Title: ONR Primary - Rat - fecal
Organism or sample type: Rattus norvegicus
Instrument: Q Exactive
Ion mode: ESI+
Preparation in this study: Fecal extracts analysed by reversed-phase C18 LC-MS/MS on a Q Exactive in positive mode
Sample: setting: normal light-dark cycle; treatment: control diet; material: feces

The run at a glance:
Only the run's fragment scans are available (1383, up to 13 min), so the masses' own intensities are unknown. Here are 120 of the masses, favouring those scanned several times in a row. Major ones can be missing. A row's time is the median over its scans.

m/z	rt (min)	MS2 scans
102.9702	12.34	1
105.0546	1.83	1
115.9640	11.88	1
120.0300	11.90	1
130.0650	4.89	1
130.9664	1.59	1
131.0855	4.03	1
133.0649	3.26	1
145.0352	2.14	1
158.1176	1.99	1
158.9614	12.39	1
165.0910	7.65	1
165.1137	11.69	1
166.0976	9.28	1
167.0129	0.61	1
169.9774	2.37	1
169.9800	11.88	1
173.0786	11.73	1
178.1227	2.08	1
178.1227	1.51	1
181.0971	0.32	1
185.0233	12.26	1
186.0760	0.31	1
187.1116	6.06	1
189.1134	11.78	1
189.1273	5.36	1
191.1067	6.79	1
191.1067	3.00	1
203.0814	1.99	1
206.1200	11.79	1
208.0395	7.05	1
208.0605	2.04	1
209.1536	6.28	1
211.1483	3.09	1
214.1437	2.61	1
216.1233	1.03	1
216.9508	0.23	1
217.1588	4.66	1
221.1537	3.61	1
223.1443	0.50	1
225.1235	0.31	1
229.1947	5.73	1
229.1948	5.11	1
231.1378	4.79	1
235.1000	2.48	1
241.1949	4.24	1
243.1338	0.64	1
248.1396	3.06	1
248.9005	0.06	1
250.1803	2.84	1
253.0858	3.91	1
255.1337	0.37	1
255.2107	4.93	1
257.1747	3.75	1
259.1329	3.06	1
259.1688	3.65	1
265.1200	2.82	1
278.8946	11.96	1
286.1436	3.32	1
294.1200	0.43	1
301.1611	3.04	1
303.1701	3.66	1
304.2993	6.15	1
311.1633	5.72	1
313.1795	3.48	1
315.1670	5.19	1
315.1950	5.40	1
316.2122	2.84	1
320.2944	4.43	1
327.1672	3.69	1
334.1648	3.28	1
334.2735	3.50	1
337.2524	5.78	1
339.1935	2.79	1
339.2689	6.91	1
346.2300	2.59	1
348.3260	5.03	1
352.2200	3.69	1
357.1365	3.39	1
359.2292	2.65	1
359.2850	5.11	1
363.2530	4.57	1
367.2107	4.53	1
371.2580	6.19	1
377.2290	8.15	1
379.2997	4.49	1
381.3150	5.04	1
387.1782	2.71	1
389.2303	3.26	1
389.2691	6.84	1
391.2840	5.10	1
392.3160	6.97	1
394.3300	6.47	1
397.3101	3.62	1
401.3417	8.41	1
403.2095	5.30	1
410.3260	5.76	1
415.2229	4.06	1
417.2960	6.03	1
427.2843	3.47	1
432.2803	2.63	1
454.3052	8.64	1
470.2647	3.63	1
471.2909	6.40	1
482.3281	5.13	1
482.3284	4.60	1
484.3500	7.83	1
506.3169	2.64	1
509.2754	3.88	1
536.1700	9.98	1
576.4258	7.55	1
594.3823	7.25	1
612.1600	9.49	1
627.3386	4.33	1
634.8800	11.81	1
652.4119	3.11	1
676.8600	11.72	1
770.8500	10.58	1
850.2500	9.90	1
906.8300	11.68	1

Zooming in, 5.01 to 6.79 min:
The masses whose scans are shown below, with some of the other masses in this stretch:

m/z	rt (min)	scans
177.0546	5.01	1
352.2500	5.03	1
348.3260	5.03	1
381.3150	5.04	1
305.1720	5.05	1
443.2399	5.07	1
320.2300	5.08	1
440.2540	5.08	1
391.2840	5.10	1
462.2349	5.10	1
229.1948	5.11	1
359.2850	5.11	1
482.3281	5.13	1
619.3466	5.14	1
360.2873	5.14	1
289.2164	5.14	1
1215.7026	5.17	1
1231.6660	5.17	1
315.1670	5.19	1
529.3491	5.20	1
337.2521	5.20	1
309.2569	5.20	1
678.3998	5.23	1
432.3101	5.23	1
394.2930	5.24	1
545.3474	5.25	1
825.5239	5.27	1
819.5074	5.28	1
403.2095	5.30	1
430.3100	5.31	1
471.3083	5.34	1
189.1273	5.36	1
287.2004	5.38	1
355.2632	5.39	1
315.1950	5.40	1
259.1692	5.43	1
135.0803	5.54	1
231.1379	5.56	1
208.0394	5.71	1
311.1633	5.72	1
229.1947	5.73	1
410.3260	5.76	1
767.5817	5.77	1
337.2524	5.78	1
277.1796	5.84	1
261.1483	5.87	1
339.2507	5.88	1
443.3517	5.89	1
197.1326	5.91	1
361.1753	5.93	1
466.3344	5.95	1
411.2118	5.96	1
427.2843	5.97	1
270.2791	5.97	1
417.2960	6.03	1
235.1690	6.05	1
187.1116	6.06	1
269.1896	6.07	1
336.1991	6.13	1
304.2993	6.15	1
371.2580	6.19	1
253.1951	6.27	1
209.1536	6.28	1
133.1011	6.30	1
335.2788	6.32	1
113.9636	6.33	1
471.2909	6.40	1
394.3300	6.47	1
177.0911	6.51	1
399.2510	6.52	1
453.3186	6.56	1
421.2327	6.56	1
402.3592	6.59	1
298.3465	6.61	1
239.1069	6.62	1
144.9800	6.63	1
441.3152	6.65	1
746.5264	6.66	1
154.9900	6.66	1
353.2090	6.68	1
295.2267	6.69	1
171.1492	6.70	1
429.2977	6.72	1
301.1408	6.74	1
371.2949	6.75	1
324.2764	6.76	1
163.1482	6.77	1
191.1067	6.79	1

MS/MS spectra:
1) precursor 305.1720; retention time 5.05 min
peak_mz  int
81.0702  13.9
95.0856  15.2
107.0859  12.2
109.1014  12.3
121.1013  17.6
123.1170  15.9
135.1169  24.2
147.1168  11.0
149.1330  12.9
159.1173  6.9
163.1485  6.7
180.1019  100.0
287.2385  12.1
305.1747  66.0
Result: Best ion formula, uncertain: C18H25O4+. (p = 0.74).
Fragment ions:
- m/z 305.1747 precursor
- m/z 163.1485 C12H19+
- m/z 159.1173 C12H15+
- m/z 149.1330 C11H17+
- m/z 147.1168 C11H15+
- m/z 135.1169 C10H15+
- m/z 123.1170 C9H15+
- m/z 121.1013 C9H13+
- m/z 109.1014 C8H13+
- m/z 107.0859 C8H11+
- m/z 95.0856 C7H11+
- m/z 81.0702 C6H9+

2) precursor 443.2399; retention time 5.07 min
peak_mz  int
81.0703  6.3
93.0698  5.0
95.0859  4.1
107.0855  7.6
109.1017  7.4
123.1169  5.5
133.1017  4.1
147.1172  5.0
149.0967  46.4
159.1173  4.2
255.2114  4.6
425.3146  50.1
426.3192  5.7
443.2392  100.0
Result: Best ion formula, uncertain: C24H36NaO6+. This scan alone may not settle the call. (p = 0.73).
Fragment ions:
- m/z 443.2392 precursor
- m/z 255.2114 C19H27+
- m/z 159.1173 C12H15+
- m/z 149.0967 C10H13O+
- m/z 147.1172 C11H15+
- m/z 133.1017 C10H13+
- m/z 123.1169 C9H15+
- m/z 109.1017 C8H13+
- m/z 107.0855 C8H11+
- m/z 95.0859 C7H11+
- m/z 93.0698 C7H9+
- m/z 81.0703 C6H9+

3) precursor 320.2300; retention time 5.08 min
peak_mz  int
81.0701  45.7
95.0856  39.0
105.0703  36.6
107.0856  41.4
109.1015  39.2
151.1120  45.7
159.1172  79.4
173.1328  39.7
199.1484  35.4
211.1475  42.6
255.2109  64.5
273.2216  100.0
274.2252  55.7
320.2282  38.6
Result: C20H31O3+; most likely C20H30O3 as [M+H]+. No structure assigned. The selected precursor is its M+1 isotope peak. (p = 0.79)

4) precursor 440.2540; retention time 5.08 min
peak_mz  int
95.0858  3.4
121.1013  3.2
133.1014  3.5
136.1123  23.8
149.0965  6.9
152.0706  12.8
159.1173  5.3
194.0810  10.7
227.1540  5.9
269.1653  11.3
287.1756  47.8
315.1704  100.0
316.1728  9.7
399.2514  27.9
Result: Best ion formula, uncertain: C25H34N3O4+. This spectrum alone may not be enough to confirm it. (p = 0.65).
Fragment ions:
- m/z 399.2514 C23H33N3O3+•
- m/z 315.1704 C18H23N2O3+
- m/z 287.1756 C17H23N2O2+
- m/z 269.1653 C17H21N2O+
- m/z 227.1540 C15H19N2+
- m/z 194.0810 C10H12NO3+
- m/z 159.1173 C12H15+
- m/z 152.0706 C8H10NO2+
- m/z 149.0965 C10H13O+
- m/z 136.1123 C9H14N+

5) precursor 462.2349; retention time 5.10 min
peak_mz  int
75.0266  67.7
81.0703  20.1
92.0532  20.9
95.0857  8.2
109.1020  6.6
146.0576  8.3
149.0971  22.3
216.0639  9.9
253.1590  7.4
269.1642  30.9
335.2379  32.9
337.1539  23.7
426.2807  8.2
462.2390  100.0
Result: Small ions: 95.0857 C7H11+, 81.0703 C6H9+.

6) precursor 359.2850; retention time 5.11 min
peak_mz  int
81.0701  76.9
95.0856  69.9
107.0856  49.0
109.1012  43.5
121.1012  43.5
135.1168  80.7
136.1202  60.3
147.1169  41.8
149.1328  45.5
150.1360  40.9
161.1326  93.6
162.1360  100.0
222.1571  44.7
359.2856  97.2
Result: Small ions: 149.1328 C11H17+, 147.1169 C11H15+, 135.1168 C10H15+, 121.1012 C9H13+, 109.1012 C8H13+, 107.0856 C8H11+, 95.0856 C7H11+, 81.0701 C6H9+.

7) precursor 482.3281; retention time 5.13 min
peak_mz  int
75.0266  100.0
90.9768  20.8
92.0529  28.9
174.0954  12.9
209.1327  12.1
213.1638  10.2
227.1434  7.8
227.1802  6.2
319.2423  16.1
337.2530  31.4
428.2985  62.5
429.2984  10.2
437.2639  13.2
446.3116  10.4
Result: [M+H]+ of C27H47NO4S; best candidate, uncertain: CSCCNC(=O)CCC(C)C1CCC2C3C(O)CC4CC(O)CCC4(C)C3CC(O)C12C. (p = 0.51).
Candidates for C27H47NO4S [M+H]+, with the chance of each:
- CSCCNC(=O)CCC(C)C1CCC2C3C(O)CC4CC(O)CCC4(C)C3CC(O)C12C: 51%
- CSCCNC(=O)CCC(C)C1CCC2C3C(O)C(O)C4CC(O)CCC4(C)C3CCC12C: 23%
- other: 26%
Fragment ions:
- m/z 428.2985 C27H42NOS+ loss of 3 H2O
- m/z 337.2530 C24H33O+
- m/z 319.2423 C24H31+
- m/z 227.1802 C17H23+
- m/z 227.1434 C16H19O+
- m/z 213.1638 C16H21+
- m/z 209.1327 C16H17+
- m/z 174.0954 C8H16NOS+
- m/z 92.0529 C3H10NS+
- m/z 75.0266 C3H7S+

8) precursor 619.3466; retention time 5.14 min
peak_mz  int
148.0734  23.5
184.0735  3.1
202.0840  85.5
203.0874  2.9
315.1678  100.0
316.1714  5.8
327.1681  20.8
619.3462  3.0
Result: [M+Na]+ of C33H48N4O6, probably Stercobilinogen, CCC1C(=O)NC(Cc2[nH]c(Cc3[nH]c(CC4NC(=O)C(C)C4CC)c(C)c3CCC(=O)O)c(CCC(=O)O)c2C)C1C. (p = 0.77).
Candidates for C33H48N4O6 [M+Na]+, with the chance of each:
- Stercobilinogen, CCC1C(=O)NC(Cc2[nH]c(Cc3[nH]c(CC4NC(=O)C(C)C4CC)c(C)c3CCC(=O)O)c(CCC(=O)O)c2C)C1C: 77%
- other: 23%
Fragment ions:
- m/z 619.3462 precursor
- m/z 202.0840 C10H13NNaO2+
- m/z 148.0734 C7H11NNaO+

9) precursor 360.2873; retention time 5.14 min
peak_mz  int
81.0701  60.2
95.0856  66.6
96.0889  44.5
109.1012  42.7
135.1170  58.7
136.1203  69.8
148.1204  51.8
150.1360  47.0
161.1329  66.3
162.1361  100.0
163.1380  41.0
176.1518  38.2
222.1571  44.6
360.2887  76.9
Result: Small ions: 135.1170 C10H15+, 109.1012 C8H13+, 95.0856 C7H11+, 81.0701 C6H9+.

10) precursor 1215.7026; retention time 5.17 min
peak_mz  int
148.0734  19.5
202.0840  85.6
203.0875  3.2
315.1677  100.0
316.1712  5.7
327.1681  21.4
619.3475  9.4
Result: Appears at about the same time as scan 8, and the two masses fit one molecule, C33H48N4O6, as [M+Na]+ there and [2M+Na]+ here. That would make the ion C66H96N8NaO12+.
Fragment ions:
- m/z 148.0734 C7H11NNaO+

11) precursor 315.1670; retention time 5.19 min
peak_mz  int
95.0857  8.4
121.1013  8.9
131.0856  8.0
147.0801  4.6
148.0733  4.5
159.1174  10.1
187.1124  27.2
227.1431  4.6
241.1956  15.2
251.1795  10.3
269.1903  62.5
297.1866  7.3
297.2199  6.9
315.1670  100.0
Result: Small ions: 159.1174 C12H15+, 131.0856 C10H11+, 121.1013 C9H13+, 95.0857 C7H11+.

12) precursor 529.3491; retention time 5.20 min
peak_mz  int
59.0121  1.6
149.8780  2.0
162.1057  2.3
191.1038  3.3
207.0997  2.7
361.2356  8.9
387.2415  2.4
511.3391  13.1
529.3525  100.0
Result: Best ion formula, uncertain: C30H50NaO6+. (p = 0.72).
Fragment ions:
- m/z 529.3525 precursor
- m/z 511.3391 C30H48NaO5+ loss of H2O
- m/z 361.2356 C20H34NaO4+
- m/z 207.0997 C10H16NaO3+
- m/z 191.1038 C10H16NaO2+
- m/z 59.0121 C2H3O2+

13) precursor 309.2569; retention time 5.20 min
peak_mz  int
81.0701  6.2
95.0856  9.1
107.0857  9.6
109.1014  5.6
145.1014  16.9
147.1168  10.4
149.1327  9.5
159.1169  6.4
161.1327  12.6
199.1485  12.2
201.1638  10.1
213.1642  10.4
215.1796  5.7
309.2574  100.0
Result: Best ion formula, uncertain: C23H33+. This scan alone may not settle the call. (p = 0.80).
Fragment ions:
- m/z 309.2574 precursor
- m/z 215.1796 C16H23+ loss of C7H10
- m/z 213.1642 C16H21+ loss of C7H12
- m/z 201.1638 C15H21+
- m/z 199.1485 C15H19+
- m/z 161.1327 C12H17+
- m/z 159.1169 C12H15+
- m/z 149.1327 C11H17+
- m/z 147.1168 C11H15+
- m/z 145.1014 C11H13+
- m/z 109.1014 C8H13+
- m/z 107.0857 C8H11+
- m/z 95.0856 C7H11+
- m/z 81.0701 C6H9+

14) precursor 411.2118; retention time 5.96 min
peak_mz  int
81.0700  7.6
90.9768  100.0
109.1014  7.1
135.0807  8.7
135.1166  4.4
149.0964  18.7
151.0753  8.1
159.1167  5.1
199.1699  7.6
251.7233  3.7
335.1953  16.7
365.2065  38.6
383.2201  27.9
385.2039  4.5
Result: Neutral losses: CH2O2 to 365.2065. Small ions: 159.1167 C12H15+, 149.0964 C10H13O+, 135.0807 C9H11O+, 109.1014 C8H13+, 81.0700 C6H9+.

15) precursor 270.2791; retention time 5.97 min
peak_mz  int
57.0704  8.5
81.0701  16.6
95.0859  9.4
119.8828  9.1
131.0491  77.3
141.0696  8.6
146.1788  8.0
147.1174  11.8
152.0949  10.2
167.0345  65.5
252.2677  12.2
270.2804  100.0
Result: Ion formula C17H36NO+; adduct and structure open.

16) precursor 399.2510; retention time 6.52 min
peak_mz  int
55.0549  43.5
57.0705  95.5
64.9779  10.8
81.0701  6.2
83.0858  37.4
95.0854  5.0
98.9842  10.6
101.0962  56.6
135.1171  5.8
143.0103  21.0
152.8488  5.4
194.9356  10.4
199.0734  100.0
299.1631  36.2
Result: Tri(butoxyethyl)phosphate, CCCCOCCOP(=O)(OCCOCCCC)OCCOCCCC; C18H39O7P, [M+H]+. No standard was run. (p = 0.96).
Candidates for C18H39O7P [M+H]+, with the chance of each:
- Tri(butoxyethyl)phosphate, CCCCOCCOP(=O)(OCCOCCCC)OCCOCCCC: 96%
- other: 4%
Fragment ions:
- m/z 299.1631 C12H28O6P+ (piece *OP(=O)(OCCOCCCC)OCCOCCCC)
- m/z 199.0734 C6H16O5P+
- m/z 143.0103 C2H8O5P+
- m/z 135.1171 C10H15+
- m/z 101.0962 C6H13O+ (piece *CCOCCCC)
- m/z 98.9842 H4O4P+
- m/z 95.0854 C7H11+
- m/z 83.0858 C6H11+
- m/z 81.0701 C6H9+
- m/z 57.0705 C4H9+ (piece *CCCC)
- m/z 55.0549 C4H7+

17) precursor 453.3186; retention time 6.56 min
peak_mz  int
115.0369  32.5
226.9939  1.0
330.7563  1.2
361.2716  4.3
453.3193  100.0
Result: C24H46NaO6+; most likely C24H46O6 as [M+Na]+. No structure assigned. (p = 0.71).
Fragment ions:
- m/z 453.3193 precursor
- m/z 361.2716 C21H38NaO3+ loss of C3H8O3
- m/z 115.0369 C3H8NaO3+

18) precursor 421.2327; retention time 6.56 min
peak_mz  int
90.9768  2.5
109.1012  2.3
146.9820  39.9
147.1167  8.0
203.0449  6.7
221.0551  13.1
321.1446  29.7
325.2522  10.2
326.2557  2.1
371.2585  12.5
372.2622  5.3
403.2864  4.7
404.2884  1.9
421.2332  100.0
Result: Appears at about the same time as scan 16, and the two masses fit one molecule, C18H39O7P, as [M+H]+ there and [M+Na]+ here. Likely Tri(butoxyethyl)phosphate, CCCCOCCOP(=O)(OCCOCCCC)OCCOCCCC or a close isomer (C18H39O7P, [M+Na]+). (p = 0.71).
Candidates for C18H39O7P [M+Na]+, with the chance of each:
- Tri(butoxyethyl)phosphate, CCCCOCCOP(=O)(OCCOCCCC)OCCOCCCC: 47%
- tris[2-(2-methylpropoxy)ethyl] phosphate, CC(C)COCCOP(=O)(OCCOCC(C)C)OCCOCC(C)C: 21%
- tris[2-[(2-methylpropan-2-yl)oxy]ethyl] phosphate, CC(C)(C)OCCOP(=O)(OCCOC(C)(C)C)OCCOC(C)(C)C: 4%
- other: 28%
Fragment ions:
- m/z 421.2332 precursor
- m/z 321.1446 C12H27NaO6P+
- m/z 221.0551 C6H15NaO5P+
- m/z 203.0449 C6H13NaO4P+
- m/z 147.1167 C11H15+
- m/z 146.9820 C2H5NaO4P+
- m/z 109.1012 C8H13+

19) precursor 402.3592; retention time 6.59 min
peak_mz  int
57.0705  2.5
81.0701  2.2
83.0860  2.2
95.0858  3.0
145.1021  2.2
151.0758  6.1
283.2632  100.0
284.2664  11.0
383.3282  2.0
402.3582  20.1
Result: Tentatively 2-hexadecanoyloxyethyl-bis(2-hydroxyethyl)-methylazanium, CCCCCCCCCCCCCCCC(=O)OCC[N+](C)(CCO)CCO or a related isomer (C23H48NO4, [M]+). (p = 0.68).
Fragment ions:
- m/z 402.3582 precursor
- m/z 283.2632 C18H35O2+
- m/z 151.0758 C9H11O2+

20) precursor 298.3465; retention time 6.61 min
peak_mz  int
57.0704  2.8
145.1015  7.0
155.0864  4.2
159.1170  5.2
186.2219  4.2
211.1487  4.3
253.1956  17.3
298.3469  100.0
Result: Best ion formula, uncertain: C20H44N+. This scan alone may not settle the call.

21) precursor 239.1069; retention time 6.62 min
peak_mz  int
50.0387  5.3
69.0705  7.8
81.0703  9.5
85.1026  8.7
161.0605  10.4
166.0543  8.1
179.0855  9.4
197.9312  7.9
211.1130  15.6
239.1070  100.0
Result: Best ion formula, uncertain: C16H15O2+. (p = 0.86).
Fragment ions:
- m/z 239.1070 precursor
- m/z 211.1130 C15H15O+ loss of CO
- m/z 179.0855 C14H11+ loss of C2H4O2
- m/z 161.0605 C10H9O2+ loss of C6H6
- m/z 81.0703 C6H9+
- m/z 69.0705 C5H9+

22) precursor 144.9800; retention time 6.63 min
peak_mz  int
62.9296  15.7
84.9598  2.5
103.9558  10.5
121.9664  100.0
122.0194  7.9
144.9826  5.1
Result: Likely inorganic or metal-containing ion. (p = 0.80)

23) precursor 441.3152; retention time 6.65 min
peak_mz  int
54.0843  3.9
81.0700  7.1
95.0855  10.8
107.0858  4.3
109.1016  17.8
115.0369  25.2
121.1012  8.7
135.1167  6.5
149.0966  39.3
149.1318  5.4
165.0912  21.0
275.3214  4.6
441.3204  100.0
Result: Small ions: 149.0966 C10H13O+, 135.1167 C10H15+, 121.1012 C9H13+, 109.1016 C8H13+, 107.0858 C8H11+, 95.0855 C7H11+, 81.0700 C6H9+.

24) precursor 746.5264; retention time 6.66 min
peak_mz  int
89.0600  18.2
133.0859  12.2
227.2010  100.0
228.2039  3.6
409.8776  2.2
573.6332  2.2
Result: Likely CCCCCCCCCCCC(=O)OCCOCCOCCOCCOCCOCCOCCOCCOCCOCCOCCOCCO or a close isomer (C36H72O14, [M+NH4]+). (p = 0.70).
Fragment ions:
- m/z 227.2010 C14H27O2+
- m/z 133.0859 C6H13O3+
- m/z 89.0600 C4H9O2+

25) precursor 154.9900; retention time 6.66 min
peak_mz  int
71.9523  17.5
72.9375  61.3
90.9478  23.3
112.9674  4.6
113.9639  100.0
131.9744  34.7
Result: Likely inorganic or metal-containing ion. (p = 0.80)

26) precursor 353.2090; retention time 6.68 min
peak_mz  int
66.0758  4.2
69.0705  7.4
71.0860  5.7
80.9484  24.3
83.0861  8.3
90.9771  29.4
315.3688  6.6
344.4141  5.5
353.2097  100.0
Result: Small ions: 83.0861 C6H11+, 71.0860 C5H11+, 69.0705 C5H9+.

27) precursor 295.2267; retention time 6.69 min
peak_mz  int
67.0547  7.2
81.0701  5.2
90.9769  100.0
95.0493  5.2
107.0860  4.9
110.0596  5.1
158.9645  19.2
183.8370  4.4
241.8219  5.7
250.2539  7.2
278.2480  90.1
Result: Ion formula C18H31O3+; adduct and structure open. This scan alone may not settle the call. Some main peaks are unassigned, so the spectrum may be mixed.

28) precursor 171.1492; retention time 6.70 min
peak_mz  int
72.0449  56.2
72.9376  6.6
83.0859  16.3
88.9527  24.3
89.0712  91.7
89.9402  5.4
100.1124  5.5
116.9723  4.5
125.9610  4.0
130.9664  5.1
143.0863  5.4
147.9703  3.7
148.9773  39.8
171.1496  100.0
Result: [M+H]+ of C9H18N2O; best candidate, uncertain: 3-Cyclohexyl-1,1-dimethylurea, CN(C)C(=O)NC1CCCCC1. (p = 0.57).
Candidates for C9H18N2O [M+H]+, with the chance of each:
- 3-Cyclohexyl-1,1-dimethylurea, CN(C)C(=O)NC1CCCCC1: 57%
- other: 43%
Fragment ions:
- m/z 171.1496 precursor
- m/z 100.1124 C6H14N+ loss of C3H5NO
- m/z 89.0712 C3H9N2O+ loss of C6H10
- m/z 83.0859 C6H11+ loss of C3H8N2O
- m/z 72.0449 C3H6NO+ loss of C6H13N

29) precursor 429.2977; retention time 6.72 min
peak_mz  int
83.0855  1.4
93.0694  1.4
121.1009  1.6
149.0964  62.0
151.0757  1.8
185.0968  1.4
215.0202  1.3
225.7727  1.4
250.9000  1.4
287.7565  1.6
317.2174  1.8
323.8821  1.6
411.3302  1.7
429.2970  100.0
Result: Best ion formula, uncertain: C25H42NaO4+. (p = 0.67).
Fragment ions:
- m/z 429.2970 precursor
- m/z 149.0964 C10H13O+

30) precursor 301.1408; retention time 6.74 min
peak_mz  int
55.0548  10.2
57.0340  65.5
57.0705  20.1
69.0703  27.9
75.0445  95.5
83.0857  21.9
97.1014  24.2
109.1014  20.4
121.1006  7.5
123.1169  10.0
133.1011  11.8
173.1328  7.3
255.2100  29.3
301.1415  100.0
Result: Best ion formula, uncertain: C16H22NaO4+. This scan alone may not settle the call. (p = 0.73).
Fragment ions:
- m/z 301.1415 precursor
- m/z 173.1328 C13H17+
- m/z 133.1011 C10H13+
- m/z 123.1169 C9H15+
- m/z 121.1006 C9H13+
- m/z 109.1014 C8H13+
- m/z 97.1014 C7H13+
- m/z 83.0857 C6H11+
- m/z 75.0445 C3H7O2+
- m/z 69.0703 C5H9+
- m/z 57.0705 C4H9+
- m/z 57.0340 C3H5O+
- m/z 55.0548 C4H7+

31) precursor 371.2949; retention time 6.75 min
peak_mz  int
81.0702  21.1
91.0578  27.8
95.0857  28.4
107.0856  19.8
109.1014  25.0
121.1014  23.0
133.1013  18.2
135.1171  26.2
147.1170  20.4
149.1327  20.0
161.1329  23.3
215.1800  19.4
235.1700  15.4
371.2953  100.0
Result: Likely Methyl Deoxycholate, COC(=O)CCC(C)C1CCC2C3CCC4CC(O)CCC4(C)C3CC(O)C12C or a close isomer (C25H42O4, [M+H-2H2O]+). (p = 0.84).
Candidates, with the chance of each:
- Methyl Deoxycholate, COC(=O)CCC(C)C1CCC2C3CCC4CC(O)CCC4(C)C3CC(O)C12C as [M+H-2H2O]+: 24%
- COC(=O)CCC(C)C1CCC2C3C(O)CC4CC(O)CCC4(C)C3CCC12C as [M+H-2H2O]+: 6%
- COC(=O)CCC(C)C1CCC2C3CCC4C=CCCC4(C)C3CC(O)C12C as [M+H-H2O]+: 5%
- COC(=O)CCC(C)C1CCC2C3CCC4CC(O)CCC4(C)C3C(O)CC12C as [M+H-2H2O]+: 5%
- CC(CCC(=O)O)C1(C)CCC2C3C(O)CC4CC(O)CCC4(C)C3CCC21C as [M+H-2H2O]+: 3%
- other: 57%
Fragment ions:
- m/z 371.2953 precursor
- m/z 235.1700 C15H23O2+
- m/z 215.1800 C16H23+
- m/z 161.1329 C12H17+
- m/z 149.1327 C11H17+
- m/z 147.1170 C11H15+
- m/z 135.1171 C10H15+
- m/z 133.1013 C10H13+
- m/z 121.1014 C9H13+
- m/z 109.1014 C8H13+
- m/z 107.0856 C8H11+
- m/z 95.0857 C7H11+
- m/z 81.0702 C6H9+

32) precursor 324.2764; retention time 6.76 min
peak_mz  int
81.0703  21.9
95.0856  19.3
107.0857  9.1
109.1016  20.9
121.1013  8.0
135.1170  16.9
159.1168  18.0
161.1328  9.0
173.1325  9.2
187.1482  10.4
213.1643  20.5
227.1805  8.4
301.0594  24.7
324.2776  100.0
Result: Best ion formula, uncertain: C24H35+. The selected precursor is its M+1 isotope peak. (p = 0.78)

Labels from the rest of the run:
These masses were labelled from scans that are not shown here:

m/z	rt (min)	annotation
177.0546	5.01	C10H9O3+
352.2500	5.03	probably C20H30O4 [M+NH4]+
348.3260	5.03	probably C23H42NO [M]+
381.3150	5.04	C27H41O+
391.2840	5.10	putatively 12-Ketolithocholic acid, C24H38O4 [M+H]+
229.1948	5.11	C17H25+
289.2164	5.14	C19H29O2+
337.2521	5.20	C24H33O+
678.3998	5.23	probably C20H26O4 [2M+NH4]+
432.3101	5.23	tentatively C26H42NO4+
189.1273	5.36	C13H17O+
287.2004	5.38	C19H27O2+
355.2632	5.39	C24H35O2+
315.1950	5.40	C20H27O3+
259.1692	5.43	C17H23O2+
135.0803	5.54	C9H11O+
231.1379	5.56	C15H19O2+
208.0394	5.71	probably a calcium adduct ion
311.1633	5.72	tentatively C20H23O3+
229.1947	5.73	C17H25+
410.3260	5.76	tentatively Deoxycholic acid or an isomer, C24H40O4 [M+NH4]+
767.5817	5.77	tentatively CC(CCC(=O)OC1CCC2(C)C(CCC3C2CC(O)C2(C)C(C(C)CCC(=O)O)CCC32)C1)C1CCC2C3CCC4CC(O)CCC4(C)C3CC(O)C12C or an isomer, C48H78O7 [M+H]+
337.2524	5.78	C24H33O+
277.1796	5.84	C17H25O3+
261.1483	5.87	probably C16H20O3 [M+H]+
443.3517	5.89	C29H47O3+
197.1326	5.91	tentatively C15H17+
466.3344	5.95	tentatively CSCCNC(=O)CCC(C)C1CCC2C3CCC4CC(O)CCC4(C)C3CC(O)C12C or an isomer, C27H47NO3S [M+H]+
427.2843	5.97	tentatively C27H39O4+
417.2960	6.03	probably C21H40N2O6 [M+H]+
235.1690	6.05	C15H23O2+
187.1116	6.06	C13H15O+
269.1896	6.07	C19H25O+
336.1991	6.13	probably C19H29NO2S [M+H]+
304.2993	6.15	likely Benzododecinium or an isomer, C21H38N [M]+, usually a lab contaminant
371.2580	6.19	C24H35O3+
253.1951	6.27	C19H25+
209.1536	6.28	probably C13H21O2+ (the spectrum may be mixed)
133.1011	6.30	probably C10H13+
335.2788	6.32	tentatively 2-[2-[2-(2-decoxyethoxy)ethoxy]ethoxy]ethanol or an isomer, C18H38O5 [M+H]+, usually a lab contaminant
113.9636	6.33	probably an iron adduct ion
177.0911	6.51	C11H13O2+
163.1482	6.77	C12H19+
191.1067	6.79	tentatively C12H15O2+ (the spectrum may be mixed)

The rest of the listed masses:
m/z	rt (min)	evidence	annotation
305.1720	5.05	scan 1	tentatively C18H25O4+
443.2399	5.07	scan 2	tentatively C24H36NaO6+
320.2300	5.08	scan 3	perhaps an isotope peak of C20H31O3+
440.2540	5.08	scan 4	tentatively C25H34N3O4+
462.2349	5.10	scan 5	unknown
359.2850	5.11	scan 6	unknown
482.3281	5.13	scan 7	tentatively CSCCNC(=O)CCC(C)C1CCC2C3C(O)CC4CC(O)CCC4(C)C3CC(O)C12C, C27H47NO4S [M+H]+
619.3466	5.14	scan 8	likely Stercobilinogen, C33H48N4O6 [M+Na]+
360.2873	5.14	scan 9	unknown
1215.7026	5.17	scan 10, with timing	probably [2M+Na]+ of the molecule that gives 619.3466 (likely Stercobilinogen)
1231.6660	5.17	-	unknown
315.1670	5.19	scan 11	unknown
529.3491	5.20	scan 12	tentatively C30H50NaO6+
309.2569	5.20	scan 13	tentatively C23H33+
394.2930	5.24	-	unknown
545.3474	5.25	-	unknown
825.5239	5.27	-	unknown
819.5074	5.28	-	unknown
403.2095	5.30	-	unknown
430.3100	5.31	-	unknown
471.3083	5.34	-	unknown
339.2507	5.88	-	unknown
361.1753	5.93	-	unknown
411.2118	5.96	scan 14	unknown
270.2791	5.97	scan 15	probably C17H36NO+
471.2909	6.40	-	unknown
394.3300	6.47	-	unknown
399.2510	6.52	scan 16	Tri(butoxyethyl)phosphate, C18H39O7P [M+H]+, usually a lab contaminant
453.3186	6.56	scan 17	probably C24H46O6 [M+Na]+
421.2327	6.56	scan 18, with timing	probably [M+Na]+ of the molecule that gives 399.2510 (Tri(butoxyethyl)phosphate), usually a lab contaminant
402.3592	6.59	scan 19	tentatively 2-hexadecanoyloxyethyl-bis(2-hydroxyethyl)-methylazanium or an isomer, C23H48NO4 [M]+, usually a lab contaminant
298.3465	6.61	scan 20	tentatively C20H44N+
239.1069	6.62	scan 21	tentatively C16H15O2+
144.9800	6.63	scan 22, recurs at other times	probably an inorganic or metal-containing ion (perhaps background, or a peak's tail)
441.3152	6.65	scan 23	unknown
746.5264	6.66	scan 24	likely CCCCCCCCCCCC(=O)OCCOCCOCCOCCOCCOCCOCCOCCOCCOCCOCCOCCO or an isomer, C36H72O14 [M+NH4]+, usually a lab contaminant
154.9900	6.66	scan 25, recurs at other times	probably an inorganic or metal-containing ion (perhaps background, or a peak's tail)
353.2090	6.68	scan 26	unknown
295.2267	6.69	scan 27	probably C18H31O3+ (the spectrum may be mixed)
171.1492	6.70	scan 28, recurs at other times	tentatively 3-Cyclohexyl-1,1-dimethylurea, C9H18N2O [M+H]+ (perhaps background, or a peak's tail)
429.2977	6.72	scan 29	tentatively C25H42NaO4+
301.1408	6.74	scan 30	tentatively C16H22NaO4+
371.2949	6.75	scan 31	likely Methyl Deoxycholate or an isomer, C25H42O4 [M+H-2H2O]+
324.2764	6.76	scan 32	perhaps an isotope peak of C24H35+

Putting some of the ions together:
- At 5.14 min, 2 masses probably come from one molecule, likely Stercobilinogen (C33H48N4O6): 619.3466 [M+Na]+ and 1215.7026 [2M+Na]+.
- At 6.52 min, 2 masses probably come from one molecule, Tri(butoxyethyl)phosphate (C18H39O7P), usually a lab contaminant: 399.2510 [M+H]+ and 421.2327 [M+Na]+.